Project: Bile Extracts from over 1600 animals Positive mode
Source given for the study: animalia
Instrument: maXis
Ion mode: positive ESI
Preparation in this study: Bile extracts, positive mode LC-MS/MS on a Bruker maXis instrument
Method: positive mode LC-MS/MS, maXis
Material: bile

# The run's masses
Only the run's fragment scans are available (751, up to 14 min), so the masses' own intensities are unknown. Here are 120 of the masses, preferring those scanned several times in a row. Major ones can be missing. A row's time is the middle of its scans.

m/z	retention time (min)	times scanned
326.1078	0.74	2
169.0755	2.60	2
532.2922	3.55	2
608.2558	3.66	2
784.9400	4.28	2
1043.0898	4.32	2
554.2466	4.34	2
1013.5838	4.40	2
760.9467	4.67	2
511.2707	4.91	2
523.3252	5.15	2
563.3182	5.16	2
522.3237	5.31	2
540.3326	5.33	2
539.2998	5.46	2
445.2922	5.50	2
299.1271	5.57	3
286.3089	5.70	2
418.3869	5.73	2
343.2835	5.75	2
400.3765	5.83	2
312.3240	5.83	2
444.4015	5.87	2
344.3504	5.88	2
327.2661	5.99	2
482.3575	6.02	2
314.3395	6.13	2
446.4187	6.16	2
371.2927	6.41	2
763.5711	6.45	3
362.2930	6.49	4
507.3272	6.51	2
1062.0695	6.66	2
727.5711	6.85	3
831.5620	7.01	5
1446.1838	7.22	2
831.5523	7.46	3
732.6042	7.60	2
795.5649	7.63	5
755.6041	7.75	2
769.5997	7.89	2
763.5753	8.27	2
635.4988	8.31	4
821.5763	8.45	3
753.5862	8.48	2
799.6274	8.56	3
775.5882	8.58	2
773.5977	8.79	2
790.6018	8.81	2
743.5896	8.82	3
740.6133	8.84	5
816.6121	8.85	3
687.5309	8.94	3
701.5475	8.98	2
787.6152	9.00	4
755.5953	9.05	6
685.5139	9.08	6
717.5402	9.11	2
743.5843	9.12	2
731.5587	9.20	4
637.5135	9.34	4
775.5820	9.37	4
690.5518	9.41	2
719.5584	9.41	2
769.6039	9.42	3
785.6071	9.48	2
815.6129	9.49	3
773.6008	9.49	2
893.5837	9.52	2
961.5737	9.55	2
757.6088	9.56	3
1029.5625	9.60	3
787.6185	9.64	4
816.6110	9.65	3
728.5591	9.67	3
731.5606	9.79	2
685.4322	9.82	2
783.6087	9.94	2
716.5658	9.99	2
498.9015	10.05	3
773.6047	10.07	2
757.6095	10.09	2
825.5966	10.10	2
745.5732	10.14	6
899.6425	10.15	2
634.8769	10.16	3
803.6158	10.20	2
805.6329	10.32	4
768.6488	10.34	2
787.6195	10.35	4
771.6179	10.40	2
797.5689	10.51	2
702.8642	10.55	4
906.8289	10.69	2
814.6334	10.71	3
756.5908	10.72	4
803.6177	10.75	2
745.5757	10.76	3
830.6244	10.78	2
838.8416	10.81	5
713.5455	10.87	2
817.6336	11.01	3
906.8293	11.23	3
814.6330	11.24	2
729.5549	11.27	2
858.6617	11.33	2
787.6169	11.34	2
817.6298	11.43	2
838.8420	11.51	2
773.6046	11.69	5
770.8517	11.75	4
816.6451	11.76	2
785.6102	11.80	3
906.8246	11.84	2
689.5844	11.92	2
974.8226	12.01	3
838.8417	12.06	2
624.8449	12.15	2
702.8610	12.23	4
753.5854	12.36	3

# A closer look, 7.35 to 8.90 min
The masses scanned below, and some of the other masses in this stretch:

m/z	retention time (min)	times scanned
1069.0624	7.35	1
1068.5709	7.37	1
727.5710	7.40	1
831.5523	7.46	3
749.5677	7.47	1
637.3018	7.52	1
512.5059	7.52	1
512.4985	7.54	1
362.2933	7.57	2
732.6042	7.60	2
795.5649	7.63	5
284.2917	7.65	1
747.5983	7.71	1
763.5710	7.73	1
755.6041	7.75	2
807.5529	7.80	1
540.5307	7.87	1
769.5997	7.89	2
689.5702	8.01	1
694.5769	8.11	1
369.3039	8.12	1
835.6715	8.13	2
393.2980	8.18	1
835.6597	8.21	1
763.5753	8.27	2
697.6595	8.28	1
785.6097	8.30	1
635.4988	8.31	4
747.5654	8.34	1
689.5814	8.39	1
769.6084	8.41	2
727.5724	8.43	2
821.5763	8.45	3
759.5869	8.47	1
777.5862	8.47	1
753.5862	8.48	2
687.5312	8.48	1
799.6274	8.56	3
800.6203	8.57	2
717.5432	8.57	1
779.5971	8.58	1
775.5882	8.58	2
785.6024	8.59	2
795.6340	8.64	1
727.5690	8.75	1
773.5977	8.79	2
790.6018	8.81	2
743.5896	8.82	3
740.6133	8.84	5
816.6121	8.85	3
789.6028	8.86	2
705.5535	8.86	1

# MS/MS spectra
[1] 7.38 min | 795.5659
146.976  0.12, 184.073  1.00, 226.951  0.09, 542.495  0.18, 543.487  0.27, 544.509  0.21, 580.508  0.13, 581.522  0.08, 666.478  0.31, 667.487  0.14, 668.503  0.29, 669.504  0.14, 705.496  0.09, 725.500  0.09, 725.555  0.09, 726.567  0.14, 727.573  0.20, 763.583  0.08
C44H80N2O8P+; most likely C44H76NO8P as [M+NH4]+. No structure assigned.
Assigned peaks:
725.555 = C41H78N2O6P+ loss of C3H2O2
725.500 = C43H70N2O5P+
544.509 = C36H66NO2+
542.495 = C36H64NO2+

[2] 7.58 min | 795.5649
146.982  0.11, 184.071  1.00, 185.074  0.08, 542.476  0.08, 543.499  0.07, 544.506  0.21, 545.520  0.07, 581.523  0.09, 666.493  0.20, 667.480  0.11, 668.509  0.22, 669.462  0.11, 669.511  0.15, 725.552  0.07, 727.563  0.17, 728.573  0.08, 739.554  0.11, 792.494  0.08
C44H80N2O8P+; most likely C44H76NO8P as [M+NH4]+. No structure assigned.
Assigned peaks:
739.554 = C43H80O7P+ loss of CN2O
542.476 = C32H64NO5+
184.071 = C5H15NO4P+
146.982 = C4H4O4P+

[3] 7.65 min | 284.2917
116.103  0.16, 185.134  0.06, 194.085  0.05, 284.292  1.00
Best ion formula, uncertain: C18H38NO+.

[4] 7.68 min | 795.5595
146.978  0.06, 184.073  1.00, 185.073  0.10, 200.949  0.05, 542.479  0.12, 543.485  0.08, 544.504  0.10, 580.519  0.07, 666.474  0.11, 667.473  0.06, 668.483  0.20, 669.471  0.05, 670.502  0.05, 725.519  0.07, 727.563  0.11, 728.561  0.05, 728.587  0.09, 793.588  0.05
Best ion formula, uncertain: C44H80N2O8P+.
Assigned peaks:
728.561 = C41H79NO7P+ loss of C3HNO
725.519 = C40H74N2O7P+ loss of C4H6O
184.073 = C5H15NO4P+

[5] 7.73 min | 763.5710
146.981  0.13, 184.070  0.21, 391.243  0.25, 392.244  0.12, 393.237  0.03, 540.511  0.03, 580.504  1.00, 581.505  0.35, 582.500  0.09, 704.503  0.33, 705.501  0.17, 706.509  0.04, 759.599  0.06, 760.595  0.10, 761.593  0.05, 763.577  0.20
C42H81N2NaO6P+; most likely C42H81N2O6P as [M+Na]+. No structure assigned.
Assigned peaks:
763.577 = precursor
705.501 = C38H71N2NaO6P+ loss of C4H10
704.503 = C39H72NNaO6P+ loss of C3H9N

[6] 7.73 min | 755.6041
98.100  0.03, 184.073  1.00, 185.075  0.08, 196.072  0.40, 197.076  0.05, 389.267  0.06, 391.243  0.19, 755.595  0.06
[M+H]+ of SM 38:3;O2, C43H83N2O6P.
Assigned peaks:
196.072 = C6H15NO4P+
184.073 = C5H15NO4P+

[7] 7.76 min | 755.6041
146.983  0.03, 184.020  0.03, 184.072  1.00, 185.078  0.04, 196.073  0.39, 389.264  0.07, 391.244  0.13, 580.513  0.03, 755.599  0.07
[M+H]+ of SM 38:3;O2, C43H83N2O6P.
Assigned peaks:
755.599 = precursor
196.073 = C6H15NO4P+
184.072 = C5H15NO4P+

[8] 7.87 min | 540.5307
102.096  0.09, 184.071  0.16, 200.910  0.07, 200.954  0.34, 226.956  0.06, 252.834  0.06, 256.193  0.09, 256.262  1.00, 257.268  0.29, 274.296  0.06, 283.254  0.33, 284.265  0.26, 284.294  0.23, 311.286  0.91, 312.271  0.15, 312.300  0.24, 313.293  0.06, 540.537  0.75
Best ion formula, uncertain: C34H70NO3+. This scan alone may not settle the call. Much of the strong signal is not assigned to this ion.

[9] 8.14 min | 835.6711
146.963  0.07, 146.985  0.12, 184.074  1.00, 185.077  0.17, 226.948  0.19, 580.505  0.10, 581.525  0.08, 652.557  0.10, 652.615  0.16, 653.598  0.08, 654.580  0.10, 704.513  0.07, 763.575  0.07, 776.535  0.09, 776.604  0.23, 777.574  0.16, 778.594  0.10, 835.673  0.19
Best ion formula, uncertain: C49H92N2O6P+.
Assigned peaks:
835.673 = precursor
763.575 = C44H80N2O6P+ loss of C5H12
146.985 = C4H4O4P+

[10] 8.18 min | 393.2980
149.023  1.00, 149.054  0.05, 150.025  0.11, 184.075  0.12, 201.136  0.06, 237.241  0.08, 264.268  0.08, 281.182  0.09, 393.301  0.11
Best ion formula, uncertain: C22H42NaO4+. This scan alone may not settle the call.

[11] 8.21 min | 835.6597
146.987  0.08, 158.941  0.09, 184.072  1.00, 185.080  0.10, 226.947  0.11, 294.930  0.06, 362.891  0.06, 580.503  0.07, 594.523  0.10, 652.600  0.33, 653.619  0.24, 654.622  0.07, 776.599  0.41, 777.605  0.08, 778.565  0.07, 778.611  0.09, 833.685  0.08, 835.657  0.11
Ion formula C47H93N2NaO6P+; adduct and structure open. This scan alone may not settle the call.
Assigned peaks:
835.657 = precursor
778.611 = C44H86NNaO6P+ loss of C3H7N
777.605 = C45H87NaO6P+ loss of C2H6N2
776.599 = C44H84NNaO6P+ loss of C3H9N

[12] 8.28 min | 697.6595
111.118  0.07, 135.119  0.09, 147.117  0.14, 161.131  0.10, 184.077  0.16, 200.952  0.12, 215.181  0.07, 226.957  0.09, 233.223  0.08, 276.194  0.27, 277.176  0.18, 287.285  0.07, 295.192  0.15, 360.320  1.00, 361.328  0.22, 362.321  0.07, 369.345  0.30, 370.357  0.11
Best ion formula, uncertain: C44H86N2NaO2+. This scan alone may not settle the call.
Assigned peaks:
360.320 = C22H43NNaO+
215.181 = C16H23+
147.117 = C11H15+
111.118 = C8H15+

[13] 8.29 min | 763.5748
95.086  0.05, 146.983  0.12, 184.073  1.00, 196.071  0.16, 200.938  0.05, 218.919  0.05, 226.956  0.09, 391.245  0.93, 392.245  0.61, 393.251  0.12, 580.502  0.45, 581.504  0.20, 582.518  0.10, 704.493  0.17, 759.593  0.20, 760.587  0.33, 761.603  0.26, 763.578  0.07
Best ion formula, uncertain: C44H80N2O6P+. This scan alone may not settle the call.
Assigned peaks:
763.578 = precursor
704.493 = C41H71NO6P+ loss of C3H9N
196.071 = C6H15NO4P+
184.073 = C5H15NO4P+
146.983 = C4H4O4P+
95.086 = C7H11+

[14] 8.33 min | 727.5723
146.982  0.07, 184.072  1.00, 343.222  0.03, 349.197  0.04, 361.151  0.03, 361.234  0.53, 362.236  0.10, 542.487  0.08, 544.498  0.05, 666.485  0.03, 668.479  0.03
Best ion formula, uncertain: C41H80N2O6P+.
Assigned peaks:
542.487 = C36H64NO2+
184.072 = C5H15NO4P+

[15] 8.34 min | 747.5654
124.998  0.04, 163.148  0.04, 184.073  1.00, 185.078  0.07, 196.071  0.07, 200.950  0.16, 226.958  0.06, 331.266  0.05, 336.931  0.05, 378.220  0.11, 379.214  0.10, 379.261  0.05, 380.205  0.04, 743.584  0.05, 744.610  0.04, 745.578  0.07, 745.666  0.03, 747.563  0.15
C40H80N2O8P+; most likely C40H76NO8P as [M+NH4]+. No structure assigned.
Assigned peaks:
747.563 = precursor
331.266 = C22H35O2+
196.071 = C6H15NO4P+
184.073 = C5H15NO4P+

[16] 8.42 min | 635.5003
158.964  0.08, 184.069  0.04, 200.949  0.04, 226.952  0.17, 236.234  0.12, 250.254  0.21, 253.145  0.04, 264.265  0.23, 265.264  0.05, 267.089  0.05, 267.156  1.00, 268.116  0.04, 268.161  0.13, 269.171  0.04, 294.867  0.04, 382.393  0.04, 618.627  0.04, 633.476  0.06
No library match. Ranked ion formulas (unconfirmed): C37H67N2O6+ 0.20.

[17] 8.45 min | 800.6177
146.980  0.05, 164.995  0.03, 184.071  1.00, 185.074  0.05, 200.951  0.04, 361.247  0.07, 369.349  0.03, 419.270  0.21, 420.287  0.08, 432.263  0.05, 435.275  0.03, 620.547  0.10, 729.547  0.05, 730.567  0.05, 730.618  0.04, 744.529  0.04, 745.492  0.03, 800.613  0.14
C45H87NO8P+; most likely C45H86NO8P as [M+H]+. No structure assigned.
Assigned peaks:
800.613 = precursor
729.547 = C41H78O8P+ loss of C4H9N
361.247 = C19H38O4P+
184.071 = C5H15NO4P+

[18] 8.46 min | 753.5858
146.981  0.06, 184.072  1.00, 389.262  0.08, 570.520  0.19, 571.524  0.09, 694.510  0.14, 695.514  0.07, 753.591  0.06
Best ion formula, uncertain: C41H83N2NaO6P+.
Assigned peaks:
753.591 = precursor
695.514 = C37H73N2NaO6P+ loss of C4H10
694.510 = C38H74NNaO6P+ loss of C3H9N

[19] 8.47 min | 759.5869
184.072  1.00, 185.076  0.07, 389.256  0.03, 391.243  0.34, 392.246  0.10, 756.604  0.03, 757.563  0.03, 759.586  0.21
Tentatively the lipid SM 40:6;O2 (C45H81N2O6P, [M+H-H2O]+).
Assigned peaks:
759.586 = precursor
184.072 = C5H15NO4P+

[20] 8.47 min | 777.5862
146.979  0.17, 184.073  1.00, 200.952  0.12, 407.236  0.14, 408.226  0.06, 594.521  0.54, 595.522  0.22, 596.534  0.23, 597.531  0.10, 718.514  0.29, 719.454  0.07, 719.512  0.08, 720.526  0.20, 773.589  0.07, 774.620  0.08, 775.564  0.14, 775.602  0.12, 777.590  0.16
Best ion formula, uncertain: C43H83N2NaO6P+.
Assigned peaks:
777.590 = precursor
720.526 = C40H76NNaO6P+ loss of C3H7N
719.512 = C39H73N2NaO6P+ loss of C4H10
718.514 = C40H74NNaO6P+ loss of C3H9N

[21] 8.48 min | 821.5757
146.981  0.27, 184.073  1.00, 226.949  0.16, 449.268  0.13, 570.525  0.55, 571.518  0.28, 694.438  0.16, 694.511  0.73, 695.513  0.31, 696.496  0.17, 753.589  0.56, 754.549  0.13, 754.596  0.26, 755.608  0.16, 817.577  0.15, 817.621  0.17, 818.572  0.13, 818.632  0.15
Tentatively the lipid PC 38:7 (C46H78NO8P, [M+NH4]+). This scan alone may not settle the call.
Assigned peaks:
696.496 = C39H71NO7P+ loss of C7H11NO
694.438 = C38H65NO8P+ loss of C8H17N
570.525 = C38H68NO2+
184.073 = C5H15NO4P+

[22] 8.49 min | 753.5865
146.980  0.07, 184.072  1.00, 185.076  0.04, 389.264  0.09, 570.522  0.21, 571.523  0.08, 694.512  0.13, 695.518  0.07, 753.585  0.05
Best ion formula, uncertain: C41H83N2NaO6P+.
Assigned peaks:
753.585 = precursor
694.512 = C38H74NNaO6P+ loss of C3H9N

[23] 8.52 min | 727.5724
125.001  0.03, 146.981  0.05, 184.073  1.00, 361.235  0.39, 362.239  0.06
Best ion formula, uncertain: C41H80N2O6P+.

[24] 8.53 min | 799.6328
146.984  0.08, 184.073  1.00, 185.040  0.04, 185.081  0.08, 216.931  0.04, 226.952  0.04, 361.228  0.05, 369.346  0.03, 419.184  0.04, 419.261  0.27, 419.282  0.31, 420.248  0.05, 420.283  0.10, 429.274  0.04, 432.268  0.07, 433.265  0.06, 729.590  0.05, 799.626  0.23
Best ion formula, uncertain: C45H88N2O7P+.
Assigned peaks:
799.626 = precursor
729.590 = C41H82N2O6P+ loss of C4H6O
185.081 = C9H13O4+
146.984 = C4H4O4P+

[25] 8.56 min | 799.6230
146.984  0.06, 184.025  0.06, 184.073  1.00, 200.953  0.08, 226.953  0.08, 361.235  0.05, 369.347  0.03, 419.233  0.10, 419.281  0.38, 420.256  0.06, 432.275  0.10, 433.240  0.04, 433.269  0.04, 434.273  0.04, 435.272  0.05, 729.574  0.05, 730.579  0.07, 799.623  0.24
Best ion formula, uncertain: C45H88N2O7P+.
Assigned peaks:
799.623 = precursor
730.579 = C41H81NO7P+ loss of C4H7N
146.984 = C4H4O4P+

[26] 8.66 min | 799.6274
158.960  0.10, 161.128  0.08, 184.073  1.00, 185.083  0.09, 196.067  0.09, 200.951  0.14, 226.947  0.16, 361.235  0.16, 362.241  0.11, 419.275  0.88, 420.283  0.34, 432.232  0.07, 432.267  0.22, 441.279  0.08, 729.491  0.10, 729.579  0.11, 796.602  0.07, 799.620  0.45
Best ion formula, uncertain: C45H88N2O7P+.
Assigned peaks:
729.579 = C42H82O7P+ loss of C3H6N2
184.073 = C5H15NO4P+
161.128 = C7H17N2O2+
158.960 = C3N2O4P+

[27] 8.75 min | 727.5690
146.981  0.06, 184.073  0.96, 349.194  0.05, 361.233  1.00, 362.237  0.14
Best ion formula, uncertain: C41H80N2O6P+.

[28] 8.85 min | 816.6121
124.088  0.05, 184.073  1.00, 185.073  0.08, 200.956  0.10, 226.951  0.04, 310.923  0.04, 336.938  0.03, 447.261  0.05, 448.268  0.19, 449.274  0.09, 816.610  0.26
Best ion formula, uncertain: C45H87NO9P+.
Assigned peaks:
816.610 = precursor
184.073 = C5H15NO4P+

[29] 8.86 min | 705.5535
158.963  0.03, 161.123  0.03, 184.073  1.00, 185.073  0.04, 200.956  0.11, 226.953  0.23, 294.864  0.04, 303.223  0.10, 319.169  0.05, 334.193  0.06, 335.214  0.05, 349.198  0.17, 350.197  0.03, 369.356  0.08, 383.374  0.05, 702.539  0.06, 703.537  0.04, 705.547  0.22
Tentatively the lipid SM 33:1;O3 (C38H77N2O7P, [M+H]+).
Assigned peaks:
705.547 = precursor
184.073 = C5H15NO4P+

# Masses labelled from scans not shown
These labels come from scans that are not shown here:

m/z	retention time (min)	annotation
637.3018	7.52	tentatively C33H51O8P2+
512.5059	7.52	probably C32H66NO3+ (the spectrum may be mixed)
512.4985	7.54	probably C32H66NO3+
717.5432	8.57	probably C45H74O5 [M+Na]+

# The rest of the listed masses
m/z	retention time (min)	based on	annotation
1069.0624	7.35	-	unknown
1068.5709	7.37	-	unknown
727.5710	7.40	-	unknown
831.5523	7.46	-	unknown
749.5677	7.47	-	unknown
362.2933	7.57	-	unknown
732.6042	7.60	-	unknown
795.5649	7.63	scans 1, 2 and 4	probably C44H76NO8P [M+NH4]+
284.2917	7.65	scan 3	tentatively C18H38NO+
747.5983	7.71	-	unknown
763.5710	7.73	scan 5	probably C42H81N2O6P [M+Na]+
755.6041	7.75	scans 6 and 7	SM 38:3;O2, C43H83N2O6P [M+H]+
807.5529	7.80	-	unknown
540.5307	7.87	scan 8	tentatively C34H70NO3+ (the spectrum may be mixed)
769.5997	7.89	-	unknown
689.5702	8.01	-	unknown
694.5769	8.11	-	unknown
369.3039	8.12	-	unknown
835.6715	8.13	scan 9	tentatively C49H92N2O6P+
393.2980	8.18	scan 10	tentatively C22H42NaO4+
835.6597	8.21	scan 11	probably C47H93N2NaO6P+
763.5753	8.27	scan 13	tentatively C44H80N2O6P+
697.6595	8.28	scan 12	tentatively C44H86N2NaO2+
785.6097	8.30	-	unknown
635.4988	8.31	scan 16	unknown
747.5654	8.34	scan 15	probably C40H76NO8P [M+NH4]+
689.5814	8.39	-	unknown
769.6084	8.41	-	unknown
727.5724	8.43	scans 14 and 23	tentatively C41H80N2O6P+
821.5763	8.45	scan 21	tentatively PC 38:7, C46H78NO8P [M+NH4]+
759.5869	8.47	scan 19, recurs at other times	tentatively SM 40:6;O2, C45H81N2O6P [M+H-H2O]+ (perhaps background, or a peak's tail)
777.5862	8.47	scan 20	tentatively C43H83N2NaO6P+
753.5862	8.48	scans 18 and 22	tentatively C41H83N2NaO6P+
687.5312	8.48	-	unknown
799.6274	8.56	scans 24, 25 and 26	tentatively C45H88N2O7P+
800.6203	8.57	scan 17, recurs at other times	probably C45H86NO8P [M+H]+ (perhaps background, or a peak's tail)
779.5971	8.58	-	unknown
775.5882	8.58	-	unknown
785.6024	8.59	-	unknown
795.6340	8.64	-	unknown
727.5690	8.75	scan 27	tentatively C41H80N2O6P+
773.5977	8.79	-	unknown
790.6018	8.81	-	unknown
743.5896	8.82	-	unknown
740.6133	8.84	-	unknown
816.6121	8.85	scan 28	tentatively C45H87NO9P+
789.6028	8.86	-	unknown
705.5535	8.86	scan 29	tentatively SM 33:1;O3, C38H77N2O7P [M+H]+